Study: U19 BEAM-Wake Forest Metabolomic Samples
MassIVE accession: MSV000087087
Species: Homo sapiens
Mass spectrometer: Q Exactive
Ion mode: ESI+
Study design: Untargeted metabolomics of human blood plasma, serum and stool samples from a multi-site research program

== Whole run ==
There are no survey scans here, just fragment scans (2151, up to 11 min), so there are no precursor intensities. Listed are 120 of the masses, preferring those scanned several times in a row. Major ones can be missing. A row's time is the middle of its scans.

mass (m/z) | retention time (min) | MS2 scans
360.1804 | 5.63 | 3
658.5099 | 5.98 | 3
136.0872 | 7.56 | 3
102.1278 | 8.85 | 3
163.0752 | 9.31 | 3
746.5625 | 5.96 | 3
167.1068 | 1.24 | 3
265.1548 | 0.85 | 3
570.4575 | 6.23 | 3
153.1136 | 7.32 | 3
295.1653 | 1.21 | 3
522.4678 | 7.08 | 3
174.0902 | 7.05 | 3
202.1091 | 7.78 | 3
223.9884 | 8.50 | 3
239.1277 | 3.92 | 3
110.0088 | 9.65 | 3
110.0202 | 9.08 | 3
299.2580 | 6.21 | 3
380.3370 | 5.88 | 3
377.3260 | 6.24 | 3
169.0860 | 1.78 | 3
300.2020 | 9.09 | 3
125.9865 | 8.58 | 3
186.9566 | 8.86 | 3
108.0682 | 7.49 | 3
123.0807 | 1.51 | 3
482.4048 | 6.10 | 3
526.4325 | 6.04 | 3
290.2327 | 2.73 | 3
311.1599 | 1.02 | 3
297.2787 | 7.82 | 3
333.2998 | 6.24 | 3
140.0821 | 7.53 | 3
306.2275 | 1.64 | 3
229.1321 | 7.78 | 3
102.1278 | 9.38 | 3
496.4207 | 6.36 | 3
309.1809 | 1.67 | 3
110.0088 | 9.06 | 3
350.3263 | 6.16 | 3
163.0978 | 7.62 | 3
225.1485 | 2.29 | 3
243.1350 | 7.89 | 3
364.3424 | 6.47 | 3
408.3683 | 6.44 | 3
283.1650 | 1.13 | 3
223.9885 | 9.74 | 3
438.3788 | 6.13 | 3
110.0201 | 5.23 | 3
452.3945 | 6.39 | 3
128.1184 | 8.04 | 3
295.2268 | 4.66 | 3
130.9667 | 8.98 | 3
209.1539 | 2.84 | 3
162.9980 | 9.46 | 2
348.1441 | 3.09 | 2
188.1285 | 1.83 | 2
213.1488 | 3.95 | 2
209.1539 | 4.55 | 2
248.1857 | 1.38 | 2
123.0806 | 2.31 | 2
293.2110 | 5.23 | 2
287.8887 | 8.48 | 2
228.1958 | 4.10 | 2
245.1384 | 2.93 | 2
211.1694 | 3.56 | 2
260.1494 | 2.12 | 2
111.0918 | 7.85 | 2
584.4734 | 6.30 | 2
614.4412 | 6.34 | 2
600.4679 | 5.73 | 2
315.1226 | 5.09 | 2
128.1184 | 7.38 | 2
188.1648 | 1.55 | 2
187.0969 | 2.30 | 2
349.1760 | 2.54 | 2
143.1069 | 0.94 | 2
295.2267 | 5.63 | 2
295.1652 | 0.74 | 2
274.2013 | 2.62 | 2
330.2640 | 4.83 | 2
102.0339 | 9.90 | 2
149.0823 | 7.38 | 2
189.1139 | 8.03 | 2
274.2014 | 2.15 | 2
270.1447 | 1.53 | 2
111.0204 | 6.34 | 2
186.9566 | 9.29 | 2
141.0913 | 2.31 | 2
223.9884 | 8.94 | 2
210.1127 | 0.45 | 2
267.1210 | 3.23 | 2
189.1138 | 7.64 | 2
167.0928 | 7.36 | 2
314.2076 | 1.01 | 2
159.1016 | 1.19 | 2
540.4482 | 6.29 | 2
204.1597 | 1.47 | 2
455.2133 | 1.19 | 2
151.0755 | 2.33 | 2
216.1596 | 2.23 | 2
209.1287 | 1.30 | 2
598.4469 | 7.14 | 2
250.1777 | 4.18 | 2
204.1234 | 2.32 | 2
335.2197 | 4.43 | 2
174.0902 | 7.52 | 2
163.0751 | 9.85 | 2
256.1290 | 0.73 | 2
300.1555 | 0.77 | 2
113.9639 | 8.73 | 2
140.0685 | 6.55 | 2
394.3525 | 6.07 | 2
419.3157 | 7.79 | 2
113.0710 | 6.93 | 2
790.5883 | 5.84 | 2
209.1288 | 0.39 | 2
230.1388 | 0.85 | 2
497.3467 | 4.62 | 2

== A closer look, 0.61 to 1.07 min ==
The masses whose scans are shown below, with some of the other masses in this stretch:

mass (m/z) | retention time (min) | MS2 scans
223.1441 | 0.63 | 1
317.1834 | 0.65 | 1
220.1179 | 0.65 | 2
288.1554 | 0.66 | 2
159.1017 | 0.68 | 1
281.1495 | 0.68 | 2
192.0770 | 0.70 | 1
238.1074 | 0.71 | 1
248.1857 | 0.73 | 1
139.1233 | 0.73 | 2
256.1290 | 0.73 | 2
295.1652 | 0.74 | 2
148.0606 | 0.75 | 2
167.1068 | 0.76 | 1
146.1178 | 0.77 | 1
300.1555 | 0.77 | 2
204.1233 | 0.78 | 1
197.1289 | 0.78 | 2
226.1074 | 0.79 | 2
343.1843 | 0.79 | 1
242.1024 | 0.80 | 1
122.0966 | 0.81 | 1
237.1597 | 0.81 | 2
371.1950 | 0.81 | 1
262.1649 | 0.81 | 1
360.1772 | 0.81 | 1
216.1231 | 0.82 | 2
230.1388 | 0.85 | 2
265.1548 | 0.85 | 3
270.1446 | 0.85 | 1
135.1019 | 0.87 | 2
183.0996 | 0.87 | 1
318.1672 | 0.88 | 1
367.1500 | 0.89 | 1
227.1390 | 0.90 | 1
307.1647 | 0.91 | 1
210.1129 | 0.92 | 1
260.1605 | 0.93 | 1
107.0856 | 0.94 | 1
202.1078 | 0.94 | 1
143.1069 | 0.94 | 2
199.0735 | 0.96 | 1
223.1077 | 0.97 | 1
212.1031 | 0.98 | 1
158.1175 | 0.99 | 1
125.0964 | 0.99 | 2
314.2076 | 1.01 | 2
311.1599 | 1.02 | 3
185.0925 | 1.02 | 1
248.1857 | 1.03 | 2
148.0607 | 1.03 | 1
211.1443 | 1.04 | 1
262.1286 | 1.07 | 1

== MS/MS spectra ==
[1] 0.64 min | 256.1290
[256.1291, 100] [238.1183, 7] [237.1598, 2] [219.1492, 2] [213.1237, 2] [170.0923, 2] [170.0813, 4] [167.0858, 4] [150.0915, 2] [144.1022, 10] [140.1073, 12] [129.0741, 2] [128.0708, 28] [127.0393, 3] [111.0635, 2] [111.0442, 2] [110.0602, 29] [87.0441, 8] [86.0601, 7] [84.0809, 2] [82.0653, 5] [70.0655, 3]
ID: C11H18N3O4+; most likely C11H17N3O4 as [M+H]+. No structure assigned. (p = 0.82). Likely class: Carboxylic acids and derivatives.
Assigned peaks: 70.0655: C4H8N+ loss of C7H10N2O4 | 82.0653: C5H8N+ loss of C6H10N2O4 | 84.0809: C5H10N+ loss of C6H8N2O4 | 86.0601: C4H8NO+ loss of C7H10N2O3 | 87.0441: C4H7O2+ loss of C7H11N3O2 | 110.0602: C6H8NO+ loss of C5H10N2O3 | 111.0442: C6H7O2+ loss of C5H11N3O2 | 127.0393: C6H7O3+ loss of C5H11N3O | 128.0708: C6H10NO2+ loss of C5H8N2O2 | 140.1073: C8H14NO+ loss of C3H4N2O3 | 144.1022: C7H14NO2+ loss of C4H4N2O2 | 150.0915: C9H12NO+ loss of C2H6N2O3 | 170.0813: C8H12NO3+ loss of C3H6N2O | 170.0923: C7H12N3O2+ loss of C4H6O2 | 213.1237: C10H17N2O3+ loss of HNCO | 238.1183: C11H16N3O3+ loss of H2O | 256.1291: C11H18N3O4+ (precursor)

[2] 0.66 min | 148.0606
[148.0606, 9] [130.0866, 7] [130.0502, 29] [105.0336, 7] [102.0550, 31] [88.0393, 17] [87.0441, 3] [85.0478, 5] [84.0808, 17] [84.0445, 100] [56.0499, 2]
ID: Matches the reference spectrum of glutamic acid. Formula C5H9NO4, ion [M+H]+, structure NC(CCC(=O)O)C(=O)O. (Organic acids and derivatives / Carboxylic acids and derivatives).
Assigned peaks: 56.0499: C3H6N+ loss of C2H4O4 | 84.0445: C4H6NO+ loss of CH2O2 + H2O | 102.0550: C4H8NO2+ loss of CH2O2 | 130.0502: C5H8NO3+ loss of H2O | 148.0606: C5H10NO4+ (precursor)

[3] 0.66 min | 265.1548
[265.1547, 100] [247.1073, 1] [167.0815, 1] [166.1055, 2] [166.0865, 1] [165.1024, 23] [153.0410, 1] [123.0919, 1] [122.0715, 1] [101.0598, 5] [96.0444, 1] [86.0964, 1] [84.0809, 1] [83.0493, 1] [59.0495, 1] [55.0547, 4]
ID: Ion formula C14H21N2O3+; adduct and structure open. (p = 0.99).
Assigned peaks: 55.0547: C4H7+ | 83.0493: C5H7O+ loss of C9H14N2O2 | 101.0598: C5H9O2+ loss of C9H12N2O | 123.0919: C7H11N2+ loss of C7H10O3 | 165.1024: C9H13N2O+ loss of C5H8O2 | 166.0865: C9H12NO2+ loss of C5H9NO | 167.0815: C8H11N2O2+ loss of C6H10O | 265.1547: C14H21N2O3+ (precursor)

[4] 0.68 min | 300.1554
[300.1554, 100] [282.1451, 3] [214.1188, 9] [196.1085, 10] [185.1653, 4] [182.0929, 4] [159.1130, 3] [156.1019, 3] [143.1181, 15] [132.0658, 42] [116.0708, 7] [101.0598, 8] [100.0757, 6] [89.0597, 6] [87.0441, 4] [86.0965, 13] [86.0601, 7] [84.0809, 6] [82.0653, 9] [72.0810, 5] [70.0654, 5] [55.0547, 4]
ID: Ion formula C13H22N3O5+; adduct and structure open. (p = 0.90).
Assigned peaks: 55.0547: C4H7+ | 70.0654: C4H8N+ | 72.0810: C4H10N+ | 82.0653: C5H8N+ | 84.0809: C5H10N+ | 86.0601: C4H8NO+ | 86.0965: C5H12N+ | 87.0441: C4H7O2+ | 89.0597: C4H9O2+ | 100.0757: C5H10NO+ | 101.0598: C5H9O2+ loss of C8H13N3O3 | 116.0708: C5H10NO2+ loss of C8H12N2O3 | 132.0658: C5H10NO3+ loss of C8H12N2O2 | 143.1181: C7H15N2O+ loss of C6H7NO4 | 156.1019: C8H14NO2+ loss of C5H8N2O3 | 159.1130: C7H15N2O2+ loss of C6H7NO3 | 182.0929: C8H12N3O2+ loss of C5H10O3 | 185.1653: C10H21N2O+ loss of C3HNO4 | 196.1085: C9H14N3O2+ loss of C4H8O3 | 214.1188: C9H16N3O3+ loss of C4H6O2 | 282.1451: C13H20N3O4+ loss of H2O | 300.1554: C13H22N3O5+ (precursor)

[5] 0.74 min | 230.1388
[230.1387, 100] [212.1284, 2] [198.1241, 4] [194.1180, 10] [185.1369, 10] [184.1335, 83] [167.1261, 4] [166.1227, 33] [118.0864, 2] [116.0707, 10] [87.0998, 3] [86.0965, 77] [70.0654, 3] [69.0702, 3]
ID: Ion formula C11H20NO4+; adduct and structure open. (p = 1.00). Likely class: Carboxylic acids and derivatives.
Assigned peaks: 86.0965: C5H12N+ loss of C6H8O4 | 116.0707: C5H10NO2+ loss of C6H10O2 | 166.1227: C10H16NO+ loss of CH2O2 + H2O | 184.1335: C10H18NO2+ loss of CH2O2 | 194.1180: C11H16NO2+ loss of 2 H2O | 230.1387: C11H20NO4+ (precursor)

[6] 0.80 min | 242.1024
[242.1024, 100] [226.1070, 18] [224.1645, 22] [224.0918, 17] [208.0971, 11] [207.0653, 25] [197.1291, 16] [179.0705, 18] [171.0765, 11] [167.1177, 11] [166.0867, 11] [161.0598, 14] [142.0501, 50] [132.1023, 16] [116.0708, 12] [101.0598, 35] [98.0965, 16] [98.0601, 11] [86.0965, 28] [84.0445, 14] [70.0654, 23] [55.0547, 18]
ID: C11H16NO5+; most likely C11H15NO5 as [M+H]+. No structure assigned. (p = 0.80).
Assigned peaks: 55.0547: C4H7+ loss of C7H9NO5 | 70.0654: C4H8N+ loss of C7H8O5 | 84.0445: C4H6NO+ loss of C7H10O4 | 86.0965: C5H12N+ loss of C6H4O5 | 98.0601: C5H8NO+ loss of C6H8O4 | 98.0965: C6H12N+ loss of C5H4O5 | 101.0598: C5H9O2+ loss of C6H7NO3 | 116.0708: C5H10NO2+ loss of C6H6O3 | 142.0501: C6H8NO3+ loss of C5H8O2 | 161.0598: C10H9O2+ | 166.0867: C9H12NO2+ loss of C2H4O3 | 179.0705: C10H11O3+ loss of CH5NO2 | 207.0653: C11H11O4+ loss of H2O + NH3 | 224.0918: C11H14NO4+ loss of H2O | 242.1024: C11H16NO5+ (precursor)

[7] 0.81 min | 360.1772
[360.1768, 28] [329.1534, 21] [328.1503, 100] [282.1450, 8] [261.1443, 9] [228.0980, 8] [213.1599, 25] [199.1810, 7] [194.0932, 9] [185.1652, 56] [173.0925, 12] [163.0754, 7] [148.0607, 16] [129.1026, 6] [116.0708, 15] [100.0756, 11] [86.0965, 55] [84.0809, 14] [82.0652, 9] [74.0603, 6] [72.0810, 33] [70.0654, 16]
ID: Precursor loses CH4O to 328.1503. Low-mass fragments fit 173.0925 C7H13N2O3+, 148.0607 C5H10NO4+, 129.1026 C6H13N2O+, 116.0708 C5H10NO2+, 100.0756 C5H10NO+, 86.0965 C5H12N+, 84.0809 C5H10N+, 82.0652 C5H8N+, 74.0603 C3H8NO+, 72.0810 C4H10N+, 70.0654 C4H8N+. Commonly read as 86.0965 (leucine or isoleucine immonium), 70.0654 (proline immonium), though other structures fit. Formula candidates: C15H26N3O7+, score 0.11.

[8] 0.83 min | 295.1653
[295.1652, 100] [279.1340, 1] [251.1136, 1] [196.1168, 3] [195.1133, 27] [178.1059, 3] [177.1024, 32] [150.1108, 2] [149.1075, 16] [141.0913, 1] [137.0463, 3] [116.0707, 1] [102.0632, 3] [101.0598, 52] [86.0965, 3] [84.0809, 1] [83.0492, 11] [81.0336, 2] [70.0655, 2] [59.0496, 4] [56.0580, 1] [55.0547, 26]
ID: Ion formula C15H23N2O4+; adduct and structure open. (p = 0.95).
Assigned peaks: 55.0547: C4H7+ | 59.0496: C3H7O+ | 83.0492: C5H7O+ | 86.0965: C5H12N+ | 101.0598: C5H9O2+ loss of C10H14N2O2 | 149.1075: C9H13N2+ loss of C6H10O4 | 177.1024: C10H13N2O+ loss of C5H10O3 | 195.1133: C10H15N2O2+ loss of C5H8O2 | 295.1652: C15H23N2O4+ (precursor)

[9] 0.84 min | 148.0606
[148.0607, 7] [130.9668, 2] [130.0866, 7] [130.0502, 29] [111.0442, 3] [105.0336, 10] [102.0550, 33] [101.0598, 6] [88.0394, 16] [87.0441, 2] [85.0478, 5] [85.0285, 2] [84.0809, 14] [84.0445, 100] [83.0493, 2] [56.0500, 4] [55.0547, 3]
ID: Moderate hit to glutamic acid, NC(CCC(=O)O)C(=O)O; C5H9NO4 as [M+H]+. The formula is firmer than the structure.
Assigned peaks: 56.0500: C3H6N+ loss of C2H4O4 | 84.0445: C4H6NO+ loss of CH2O2 + H2O | 85.0285: C4H5O2+ loss of CH5NO2 | 102.0550: C4H8NO2+ loss of CH2O2 | 130.0502: C5H8NO3+ loss of H2O | 148.0607: C5H10NO4+ (precursor)

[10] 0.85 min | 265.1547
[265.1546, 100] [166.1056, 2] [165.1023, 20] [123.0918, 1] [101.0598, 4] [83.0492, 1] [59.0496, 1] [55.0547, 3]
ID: Ion formula C14H21N2O3+; adduct and structure open. (p = 0.99).
Assigned peaks: 55.0547: C4H7+ | 83.0492: C5H7O+ loss of C9H14N2O2 | 101.0598: C5H9O2+ loss of C9H12N2O | 123.0918: C7H11N2+ loss of C7H10O3 | 165.1023: C9H13N2O+ loss of C5H8O2 | 265.1546: C14H21N2O3+ (precursor)

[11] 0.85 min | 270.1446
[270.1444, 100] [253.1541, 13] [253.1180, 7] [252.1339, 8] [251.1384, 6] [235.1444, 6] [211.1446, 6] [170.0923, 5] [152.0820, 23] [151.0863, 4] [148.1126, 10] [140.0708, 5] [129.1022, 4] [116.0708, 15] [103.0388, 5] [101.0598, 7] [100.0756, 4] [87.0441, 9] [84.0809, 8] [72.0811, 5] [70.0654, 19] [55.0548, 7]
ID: C12H20N3O4+; most likely C12H19N3O4 as [M+H]+. No structure assigned. (p = 0.72).
Assigned peaks: 55.0548: C4H7+ | 70.0654: C4H8N+ | 72.0811: C4H10N+ loss of C8H10N2O4 | 84.0809: C5H10N+ loss of C7H10N2O4 | 87.0441: C4H7O2+ loss of C8H13N3O2 | 100.0756: C5H10NO+ loss of C7H10N2O3 | 101.0598: C5H9O2+ loss of C7H11N3O2 | 103.0388: C4H7O3+ loss of C8H13N3O | 116.0708: C5H10NO2+ loss of C7H10N2O2 | 129.1022: C6H13N2O+ loss of C6H7NO3 | 140.0708: C7H10NO2+ loss of C5H10N2O2 | 148.1126: C10H14N+ loss of C2H6N2O4 | 151.0863: C8H11N2O+ loss of C4H9NO3 | 152.0820: C7H10N3O+ loss of C5H10O3 | 170.0923: C7H12N3O2+ loss of C5H8O2 | 211.1446: C11H19N2O2+ loss of CHNO2 | 252.1339: C12H18N3O3+ loss of H2O | 253.1180: C12H17N2O4+ loss of NH3 | 270.1444: C12H20N3O4+ (precursor)

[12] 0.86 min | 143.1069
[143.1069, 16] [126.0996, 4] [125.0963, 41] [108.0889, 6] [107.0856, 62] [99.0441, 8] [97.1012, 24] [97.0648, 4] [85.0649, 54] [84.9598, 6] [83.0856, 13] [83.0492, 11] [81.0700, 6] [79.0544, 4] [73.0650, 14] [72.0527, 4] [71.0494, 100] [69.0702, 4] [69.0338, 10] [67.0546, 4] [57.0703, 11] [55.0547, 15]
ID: Ion formula C8H15O2+; adduct and structure open. (p = 1.00).
Assigned peaks: 55.0547: C4H7+ loss of C4H8O2 | 57.0703: C4H9+ loss of C4H6O2 | 69.0338: C4H5O+ loss of C4H10O | 71.0494: C4H7O+ loss of C4H8O | 73.0650: C4H9O+ loss of C4H6O | 79.0544: C6H7+ | 81.0700: C6H9+ loss of C2H6O2 | 83.0492: C5H7O+ loss of C3H8O | 83.0856: C6H11+ loss of C2H4O2 | 85.0649: C5H9O+ loss of C3H6O | 97.1012: C7H13+ loss of CH2O2 | 99.0441: C5H7O2+ loss of C3H8 | 107.0856: C8H11+ loss of 2 H2O | 125.0963: C8H13O+ loss of H2O | 143.1069: C8H15O2+ (precursor)

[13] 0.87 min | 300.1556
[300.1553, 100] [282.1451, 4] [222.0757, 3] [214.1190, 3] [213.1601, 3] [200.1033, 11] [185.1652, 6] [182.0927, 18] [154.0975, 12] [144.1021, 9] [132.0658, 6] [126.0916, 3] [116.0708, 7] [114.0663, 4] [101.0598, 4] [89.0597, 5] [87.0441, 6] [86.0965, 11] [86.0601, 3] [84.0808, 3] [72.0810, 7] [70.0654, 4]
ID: Tentative composition C13H22N3O5+. (p = 0.81).
Assigned peaks: 70.0654: C4H8N+ | 72.0810: C4H10N+ | 84.0808: C5H10N+ | 86.0601: C4H8NO+ | 86.0965: C5H12N+ | 87.0441: C4H7O2+ | 89.0597: C4H9O2+ | 101.0598: C5H9O2+ loss of C8H13N3O3 | 114.0663: C4H8N3O+ loss of C9H14O4 | 116.0708: C5H10NO2+ loss of C8H12N2O3 | 126.0916: C7H12NO+ loss of C6H10N2O4 | 132.0658: C5H10NO3+ loss of C8H12N2O2 | 144.1021: C7H14NO2+ loss of C6H8N2O3 | 154.0975: C7H12N3O+ loss of C6H10O4 | 182.0927: C8H12N3O2+ loss of C5H10O3 | 185.1652: C10H21N2O+ loss of C3HNO4 | 200.1033: C8H14N3O3+ loss of C5H8O2 | 213.1601: C11H21N2O2+ loss of C2HNO3 | 214.1190: C9H16N3O3+ loss of C4H6O2 | 222.0757: C11H12NO4+ | 282.1451: C13H20N3O4+ loss of H2O | 300.1553: C13H22N3O5+ (precursor)

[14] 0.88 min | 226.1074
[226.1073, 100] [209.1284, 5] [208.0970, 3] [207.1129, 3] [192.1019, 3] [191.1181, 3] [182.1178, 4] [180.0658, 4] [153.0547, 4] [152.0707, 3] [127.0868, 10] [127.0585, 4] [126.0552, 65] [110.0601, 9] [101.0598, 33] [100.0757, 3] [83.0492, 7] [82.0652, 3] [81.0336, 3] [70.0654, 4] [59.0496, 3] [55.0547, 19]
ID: C11H16NO4+; most likely C11H15NO4 as [M+H]+. No structure assigned. (p = 0.90).
Chance of each structure for C11H15NO4 [M+H]+: 5-(3-hydroxy-2-methyl-4-oxo-1-pyridinyl)pentanoic acid, Cc1c(O)c(=O)ccn1CCCCC(=O)O (17%) | Cc1cc(O)cc(=O)n1CCCCC(=O)O (in silico) (6%) | none of these (77%)
Assigned peaks: 55.0547: C4H7+ loss of C7H9NO4 | 59.0496: C3H7O+ loss of C8H9NO3 | 70.0654: C4H8N+ loss of C7H8O4 | 81.0336: C5H5O+ loss of C6H11NO3 | 82.0652: C5H8N+ loss of C6H8O4 | 83.0492: C5H7O+ loss of C6H9NO3 | 100.0757: C5H10NO+ loss of C6H6O3 | 101.0598: C5H9O2+ loss of C6H7NO2 | 110.0601: C6H8NO+ loss of C5H8O3 | 126.0552: C6H8NO2+ loss of C5H8O2 | 153.0547: C8H9O3+ loss of C3H7NO | 180.0658: C9H10NO3+ loss of C2H6O | 182.1178: C10H16NO2+ loss of CO2 | 226.1073: C11H16NO4+ (precursor)

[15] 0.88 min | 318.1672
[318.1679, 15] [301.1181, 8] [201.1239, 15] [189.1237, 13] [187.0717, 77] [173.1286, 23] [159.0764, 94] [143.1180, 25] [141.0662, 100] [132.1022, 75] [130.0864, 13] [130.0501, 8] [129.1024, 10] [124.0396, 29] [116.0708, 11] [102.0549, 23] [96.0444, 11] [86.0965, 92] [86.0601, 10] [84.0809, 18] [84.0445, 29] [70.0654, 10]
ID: C13H24N3O6+; most likely C13H23N3O6 as [M+H]+. No structure assigned. (p = 0.98).
Assigned peaks: 70.0654: C4H8N+ | 84.0445: C4H6NO+ | 84.0809: C5H10N+ | 86.0601: C4H8NO+ | 86.0965: C5H12N+ | 96.0444: C5H6NO+ | 102.0549: C4H8NO2+ | 116.0708: C5H10NO2+ | 124.0396: C6H6NO2+ loss of C7H18N2O4 | 129.1024: C6H13N2O+ loss of C7H11NO5 | 130.0501: C5H8NO3+ loss of C8H16N2O3 | 130.0864: C6H12NO2+ loss of C7H12N2O4 | 132.1022: C6H14NO2+ loss of C7H10N2O4 | 141.0662: C6H9N2O2+ loss of C7H15NO4 | 143.1180: C7H15N2O+ loss of C6H9NO5 | 159.0764: C6H11N2O3+ loss of C7H13NO3 | 173.1286: C8H17N2O2+ loss of C5H7NO4 | 187.0717: C7H11N2O4+ loss of C6H13NO2 | 189.1237: C8H17N2O3+ loss of C5H7NO3 | 201.1239: C9H17N2O3+ loss of C4H7NO3 | 318.1679: C13H24N3O6+ (precursor)

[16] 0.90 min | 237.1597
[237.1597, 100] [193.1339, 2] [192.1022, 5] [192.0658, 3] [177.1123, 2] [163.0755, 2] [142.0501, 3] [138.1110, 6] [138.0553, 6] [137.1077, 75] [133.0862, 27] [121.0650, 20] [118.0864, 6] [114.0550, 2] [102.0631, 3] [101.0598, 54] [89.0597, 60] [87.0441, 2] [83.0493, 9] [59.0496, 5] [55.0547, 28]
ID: Ion formula C13H21N2O2+; adduct and structure open. (p = 0.99).
Assigned peaks: 55.0547: C4H7+ loss of C9H14N2O2 | 59.0496: C3H7O+ loss of C10H14N2O | 83.0493: C5H7O+ loss of C8H14N2O | 101.0598: C5H9O2+ loss of C8H12N2 | 118.0864: C5H12NO2+ loss of C8H9N | 121.0650: C8H9O+ loss of C5H12N2O | 137.1077: C8H13N2+ loss of C5H8O2 | 138.0553: C7H8NO2+ loss of C6H13N | 192.1022: C11H14NO2+ loss of C2H7N | 237.1597: C13H21N2O2+ (precursor)

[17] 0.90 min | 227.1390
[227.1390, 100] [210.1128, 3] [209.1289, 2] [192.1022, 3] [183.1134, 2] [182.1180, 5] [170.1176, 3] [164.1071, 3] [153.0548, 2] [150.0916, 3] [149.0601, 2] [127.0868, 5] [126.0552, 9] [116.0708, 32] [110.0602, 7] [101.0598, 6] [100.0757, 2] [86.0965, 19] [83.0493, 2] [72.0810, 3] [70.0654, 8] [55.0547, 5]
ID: Ion formula C11H19N2O3+; adduct and structure open. (p = 0.98).
Assigned peaks: 55.0547: C4H7+ loss of C7H12N2O3 | 70.0654: C4H8N+ loss of C7H11NO3 | 72.0810: C4H10N+ loss of C7H9NO3 | 83.0493: C5H7O+ loss of C6H12N2O2 | 86.0965: C5H12N+ loss of C6H7NO3 | 100.0757: C5H10NO+ loss of C6H9NO2 | 101.0598: C5H9O2+ loss of C6H10N2O | 110.0602: C6H8NO+ loss of C5H11NO2 | 116.0708: C5H10NO2+ loss of C6H9NO | 126.0552: C6H8NO2+ loss of C5H11NO | 127.0868: C6H11N2O+ loss of C5H8O2 | 149.0601: C9H9O2+ | 150.0916: C9H12NO+ loss of C2H7NO2 | 153.0548: C8H9O3+ loss of C3H10N2 | 164.1071: C10H14NO+ loss of CH5NO2 | 170.1176: C9H16NO2+ loss of C2H3NO | 182.1180: C10H16NO2+ loss of CH3NO | 183.1134: C9H15N2O2+ loss of C2H4O | 192.1022: C11H14NO2+ loss of H2O + NH3 | 209.1289: C11H17N2O2+ loss of H2O | 210.1128: C11H16NO3+ loss of NH3 | 227.1390: C11H19N2O3+ (precursor)

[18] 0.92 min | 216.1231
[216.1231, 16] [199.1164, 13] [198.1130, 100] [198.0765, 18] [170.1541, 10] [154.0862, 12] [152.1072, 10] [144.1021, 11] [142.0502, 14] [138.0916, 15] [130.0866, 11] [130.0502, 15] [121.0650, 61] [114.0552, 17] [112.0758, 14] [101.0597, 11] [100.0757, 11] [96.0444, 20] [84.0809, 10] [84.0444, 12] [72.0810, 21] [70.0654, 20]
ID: Ion formula C10H18NO4+; adduct and structure open. (p = 1.00).
Assigned peaks: 70.0654: C4H8N+ loss of C6H10O4 | 72.0810: C4H10N+ loss of C6H8O4 | 84.0444: C4H6NO+ loss of C6H12O3 | 84.0809: C5H10N+ loss of C5H8O4 | 96.0444: C5H6NO+ loss of C5H12O3 | 100.0757: C5H10NO+ loss of C5H8O3 | 101.0597: C5H9O2+ loss of C5H9NO2 | 112.0758: C6H10NO+ loss of C4H8O3 | 114.0552: C5H8NO2+ loss of C5H10O2 | 121.0650: C8H9O+ | 130.0502: C5H8NO3+ loss of C5H10O | 130.0866: C6H12NO2+ loss of C4H6O2 | 138.0916: C8H12NO+ loss of C2H6O3 | 142.0502: C6H8NO3+ loss of C4H10O | 144.1021: C7H14NO2+ loss of C3H4O2 | 152.1072: C9H14NO+ loss of CH2O2 + H2O | 154.0862: C8H12NO2+ loss of C2H6O2 | 198.1130: C10H16NO3+ loss of H2O | 216.1231: C10H18NO4+ (precursor)

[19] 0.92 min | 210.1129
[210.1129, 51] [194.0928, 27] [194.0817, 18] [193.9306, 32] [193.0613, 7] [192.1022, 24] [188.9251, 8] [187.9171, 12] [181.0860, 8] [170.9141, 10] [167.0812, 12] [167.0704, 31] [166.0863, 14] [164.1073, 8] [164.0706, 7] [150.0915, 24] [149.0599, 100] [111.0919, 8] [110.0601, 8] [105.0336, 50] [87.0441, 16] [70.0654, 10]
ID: Ion formula C11H16NO3+; adduct and structure open. (p = 0.93).
Assigned peaks: 70.0654: C4H8N+ loss of C7H8O3 | 87.0441: C4H7O2+ loss of C7H9NO | 105.0336: C7H5O+ loss of C4H11NO2 | 110.0601: C6H8NO+ loss of C5H8O2 | 149.0599: C9H9O2+ loss of C2H7NO | 150.0915: C9H12NO+ loss of C2H4O2 | 164.0706: C9H10NO2+ loss of C2H6O | 164.1073: C10H14NO+ loss of CH2O2 | 166.0863: C9H12NO2+ loss of C2H4O | 167.0704: C9H11O3+ loss of C2H5N | 181.0860: C10H13O3+ loss of CH3N | 192.1022: C11H14NO2+ loss of H2O | 194.0817: C10H12NO3+ loss of CH4 | 210.1129: C11H16NO3+ (precursor)

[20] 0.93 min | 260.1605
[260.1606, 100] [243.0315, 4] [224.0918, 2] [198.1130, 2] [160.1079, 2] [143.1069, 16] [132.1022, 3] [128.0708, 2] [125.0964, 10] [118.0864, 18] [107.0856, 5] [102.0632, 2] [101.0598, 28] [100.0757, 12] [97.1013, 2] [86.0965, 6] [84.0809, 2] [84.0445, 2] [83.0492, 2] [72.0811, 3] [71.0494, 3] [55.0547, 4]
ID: C11H22N3O4+; most likely C11H21N3O4 as [M+H]+. No structure assigned. (p = 0.77).
Assigned peaks: 55.0547: C4H7+ | 71.0494: C4H7O+ loss of C7H15N3O3 | 72.0811: C4H10N+ loss of C7H12N2O4 | 83.0492: C5H7O+ loss of C6H15N3O3 | 84.0445: C4H6NO+ loss of C7H16N2O3 | 84.0809: C5H10N+ loss of C6H12N2O4 | 86.0965: C5H12N+ loss of C6H10N2O4 | 97.1013: C7H13+ loss of C4H9N3O4 | 100.0757: C5H10NO+ loss of C6H12N2O3 | 101.0598: C5H9O2+ loss of C6H13N3O2 | 107.0856: C8H11+ loss of C3H11N3O4 | 118.0864: C5H12NO2+ loss of C6H10N2O2 | 125.0964: C8H13O+ loss of C3H9N3O3 | 128.0708: C6H10NO2+ loss of C5H12N2O2 | 132.1022: C6H14NO2+ loss of C5H8N2O2 | 143.1069: C8H15O2+ loss of C3H7N3O2 | 160.1079: C6H14N3O2+ loss of C5H8O2 | 198.1130: C10H16NO3+ loss of CH6N2O | 260.1606: C11H22N3O4+ (precursor)

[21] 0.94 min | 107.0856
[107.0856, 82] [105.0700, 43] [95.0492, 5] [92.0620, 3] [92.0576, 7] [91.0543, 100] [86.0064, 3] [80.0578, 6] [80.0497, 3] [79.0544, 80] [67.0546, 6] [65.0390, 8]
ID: Ion formula C8H11+; adduct and structure open. (p = 1.00).
Assigned peaks: 65.0390: C5H5+ loss of C3H6 | 67.0546: C5H7+ loss of C3H4 | 79.0544: C6H7+ loss of C2H4 | 91.0543: C7H7+ loss of CH4 | 107.0856: C8H11+ (precursor)

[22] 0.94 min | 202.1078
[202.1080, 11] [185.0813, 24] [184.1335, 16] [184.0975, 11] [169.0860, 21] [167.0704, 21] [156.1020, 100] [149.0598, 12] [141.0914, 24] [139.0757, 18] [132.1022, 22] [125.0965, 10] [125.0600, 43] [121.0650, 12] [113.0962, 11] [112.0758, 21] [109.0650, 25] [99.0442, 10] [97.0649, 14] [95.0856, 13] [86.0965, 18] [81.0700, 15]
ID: Ion formula C9H16NO4+; adduct and structure open. (p = 0.93).
Assigned peaks: 81.0700: C6H9+ loss of C3H7NO4 | 86.0965: C5H12N+ loss of C4H4O4 | 95.0856: C7H11+ loss of C2H5NO4 | 97.0649: C6H9O+ loss of C3H7NO3 | 99.0442: C5H7O2+ loss of C4H9NO2 | 109.0650: C7H9O+ loss of C2H7NO3 | 112.0758: C6H10NO+ loss of C3H6O3 | 113.0962: C7H13O+ loss of C2H3NO3 | 121.0650: C8H9O+ | 125.0600: C7H9O2+ loss of C2H7NO2 | 125.0965: C8H13O+ loss of CH3NO3 | 132.1022: C6H14NO2+ loss of C3H2O2 | 139.0757: C8H11O2+ loss of CH5NO2 | 141.0914: C8H13O2+ loss of CH3NO2 | 149.0598: C9H9O2+ loss of 2 H2O + NH3 | 156.1020: C8H14NO2+ loss of CH2O2 | 167.0704: C9H11O3+ loss of H2O + NH3 | 184.0975: C9H14NO3+ loss of H2O | 185.0813: C9H13O4+ loss of NH3 | 202.1080: C9H16NO4+ (precursor)

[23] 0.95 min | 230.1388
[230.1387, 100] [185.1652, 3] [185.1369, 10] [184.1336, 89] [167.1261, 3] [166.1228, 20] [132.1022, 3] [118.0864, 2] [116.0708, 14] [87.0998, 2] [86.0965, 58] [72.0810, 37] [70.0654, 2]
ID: Ion formula C11H20NO4+; adduct and structure open. (p = 1.00).
Assigned peaks: 72.0810: C4H10N+ loss of C7H10O4 | 86.0965: C5H12N+ loss of C6H8O4 | 116.0708: C5H10NO2+ loss of C6H10O2 | 166.1228: C10H16NO+ loss of CH2O2 + H2O | 184.1336: C10H18NO2+ loss of CH2O2 | 230.1387: C11H20NO4+ (precursor)

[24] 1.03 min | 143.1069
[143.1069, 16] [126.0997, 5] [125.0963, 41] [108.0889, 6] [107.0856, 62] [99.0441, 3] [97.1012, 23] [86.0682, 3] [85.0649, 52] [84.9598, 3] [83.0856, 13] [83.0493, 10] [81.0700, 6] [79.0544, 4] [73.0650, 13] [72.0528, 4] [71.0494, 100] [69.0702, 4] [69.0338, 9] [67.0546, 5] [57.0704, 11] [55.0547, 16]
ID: C8H15O2+; most likely C8H14O2 as [M+H]+. No structure assigned. (p = 0.89).
Assigned peaks: 55.0547: C4H7+ loss of C4H8O2 | 57.0704: C4H9+ loss of C4H6O2 | 67.0546: C5H7+ loss of C3H8O2 | 69.0338: C4H5O+ loss of C4H10O | 71.0494: C4H7O+ loss of C4H8O | 73.0650: C4H9O+ loss of C4H6O | 79.0544: C6H7+ | 81.0700: C6H9+ loss of C2H6O2 | 83.0493: C5H7O+ loss of C3H8O | 83.0856: C6H11+ loss of C2H4O2 | 85.0649: C5H9O+ loss of C3H6O | 97.1012: C7H13+ loss of CH2O2 | 107.0856: C8H11+ loss of 2 H2O | 125.0963: C8H13O+ loss of H2O | 143.1069: C8H15O2+ (precursor)

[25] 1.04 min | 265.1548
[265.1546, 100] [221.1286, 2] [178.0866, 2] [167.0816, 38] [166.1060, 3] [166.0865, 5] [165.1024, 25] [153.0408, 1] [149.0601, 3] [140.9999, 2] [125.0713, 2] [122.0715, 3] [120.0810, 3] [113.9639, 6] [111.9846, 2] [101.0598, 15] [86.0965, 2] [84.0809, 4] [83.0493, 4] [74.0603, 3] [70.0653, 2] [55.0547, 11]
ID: Ion formula C14H21N2O3+; adduct and structure open. (p = 0.99).
Assigned peaks: 55.0547: C4H7+ | 70.0653: C4H8N+ loss of C10H13NO3 | 74.0603: C3H8NO+ loss of C11H13NO2 | 83.0493: C5H7O+ loss of C9H14N2O2 | 84.0809: C5H10N+ loss of C9H11NO3 | 86.0965: C5H12N+ loss of C9H9NO3 | 101.0598: C5H9O2+ loss of C9H12N2O | 120.0810: C8H10N+ loss of C6H11NO3 | 125.0713: C6H9N2O+ loss of C8H12O2 | 149.0601: C9H9O2+ loss of C5H12N2O | 165.1024: C9H13N2O+ loss of C5H8O2 | 166.0865: C9H12NO2+ loss of C5H9NO | 167.0816: C8H11N2O2+ loss of C6H10O | 178.0866: C10H12NO2+ loss of C4H9NO | 221.1286: C12H17N2O2+ loss of C2H4O | 265.1546: C14H21N2O3+ (precursor)

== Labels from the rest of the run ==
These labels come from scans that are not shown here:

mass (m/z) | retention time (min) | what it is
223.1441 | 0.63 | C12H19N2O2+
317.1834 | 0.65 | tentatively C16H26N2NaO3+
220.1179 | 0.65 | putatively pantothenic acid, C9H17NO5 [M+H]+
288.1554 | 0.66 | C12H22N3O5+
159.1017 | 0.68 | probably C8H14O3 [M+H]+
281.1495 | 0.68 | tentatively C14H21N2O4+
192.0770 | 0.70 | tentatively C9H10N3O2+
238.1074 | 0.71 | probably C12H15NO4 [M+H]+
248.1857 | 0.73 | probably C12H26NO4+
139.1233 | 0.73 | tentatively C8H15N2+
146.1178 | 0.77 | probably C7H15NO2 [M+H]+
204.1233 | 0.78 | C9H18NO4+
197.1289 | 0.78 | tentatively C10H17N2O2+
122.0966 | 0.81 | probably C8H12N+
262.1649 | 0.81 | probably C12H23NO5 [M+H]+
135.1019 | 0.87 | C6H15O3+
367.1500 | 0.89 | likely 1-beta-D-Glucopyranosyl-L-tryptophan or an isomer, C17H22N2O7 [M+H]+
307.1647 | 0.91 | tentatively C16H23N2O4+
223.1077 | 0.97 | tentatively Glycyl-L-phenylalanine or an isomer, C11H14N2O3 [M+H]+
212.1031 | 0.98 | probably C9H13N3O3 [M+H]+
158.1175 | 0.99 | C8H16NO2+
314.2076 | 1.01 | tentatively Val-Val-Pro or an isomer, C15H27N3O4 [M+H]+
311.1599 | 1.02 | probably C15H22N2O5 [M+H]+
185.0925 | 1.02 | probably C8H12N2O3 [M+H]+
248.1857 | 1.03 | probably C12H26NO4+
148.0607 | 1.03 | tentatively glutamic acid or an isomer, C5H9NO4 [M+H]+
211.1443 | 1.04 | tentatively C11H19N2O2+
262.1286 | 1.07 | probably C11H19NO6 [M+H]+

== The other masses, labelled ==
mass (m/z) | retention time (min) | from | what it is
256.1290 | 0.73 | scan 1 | probably C11H17N3O4 [M+H]+
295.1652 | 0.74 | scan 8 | C15H23N2O4+
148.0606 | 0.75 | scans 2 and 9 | putatively glutamic acid, C5H9NO4 [M+H]+
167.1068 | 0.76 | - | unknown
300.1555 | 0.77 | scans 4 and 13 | C13H22N3O5+
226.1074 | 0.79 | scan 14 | probably C11H15NO4 [M+H]+
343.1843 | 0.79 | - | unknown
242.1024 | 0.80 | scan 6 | probably C11H15NO5 [M+H]+
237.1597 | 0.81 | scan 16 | C13H21N2O2+
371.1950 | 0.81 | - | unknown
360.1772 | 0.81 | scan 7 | unknown
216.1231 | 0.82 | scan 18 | C10H18NO4+
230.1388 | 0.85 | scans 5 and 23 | C11H20NO4+
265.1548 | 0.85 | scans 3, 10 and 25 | C14H21N2O3+
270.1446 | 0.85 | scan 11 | probably C12H19N3O4 [M+H]+
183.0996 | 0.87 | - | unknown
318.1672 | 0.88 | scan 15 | probably C13H23N3O6 [M+H]+
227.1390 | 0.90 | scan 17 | C11H19N2O3+
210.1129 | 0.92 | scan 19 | C11H16NO3+
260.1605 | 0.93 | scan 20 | probably C11H21N3O4 [M+H]+
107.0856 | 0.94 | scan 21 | C8H11+
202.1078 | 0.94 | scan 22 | C9H16NO4+
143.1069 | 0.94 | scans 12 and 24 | probably C8H14O2 [M+H]+
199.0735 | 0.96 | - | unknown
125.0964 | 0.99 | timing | probably [M+H-H2O]+ of the molecule that gives 143.1069 (C8H14O2)

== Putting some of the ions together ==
- At 0.94 min, 2 masses probably come from one molecule, C8H14O2: 143.1069 [M+H]+ and 125.0964 [M+H-H2O]+.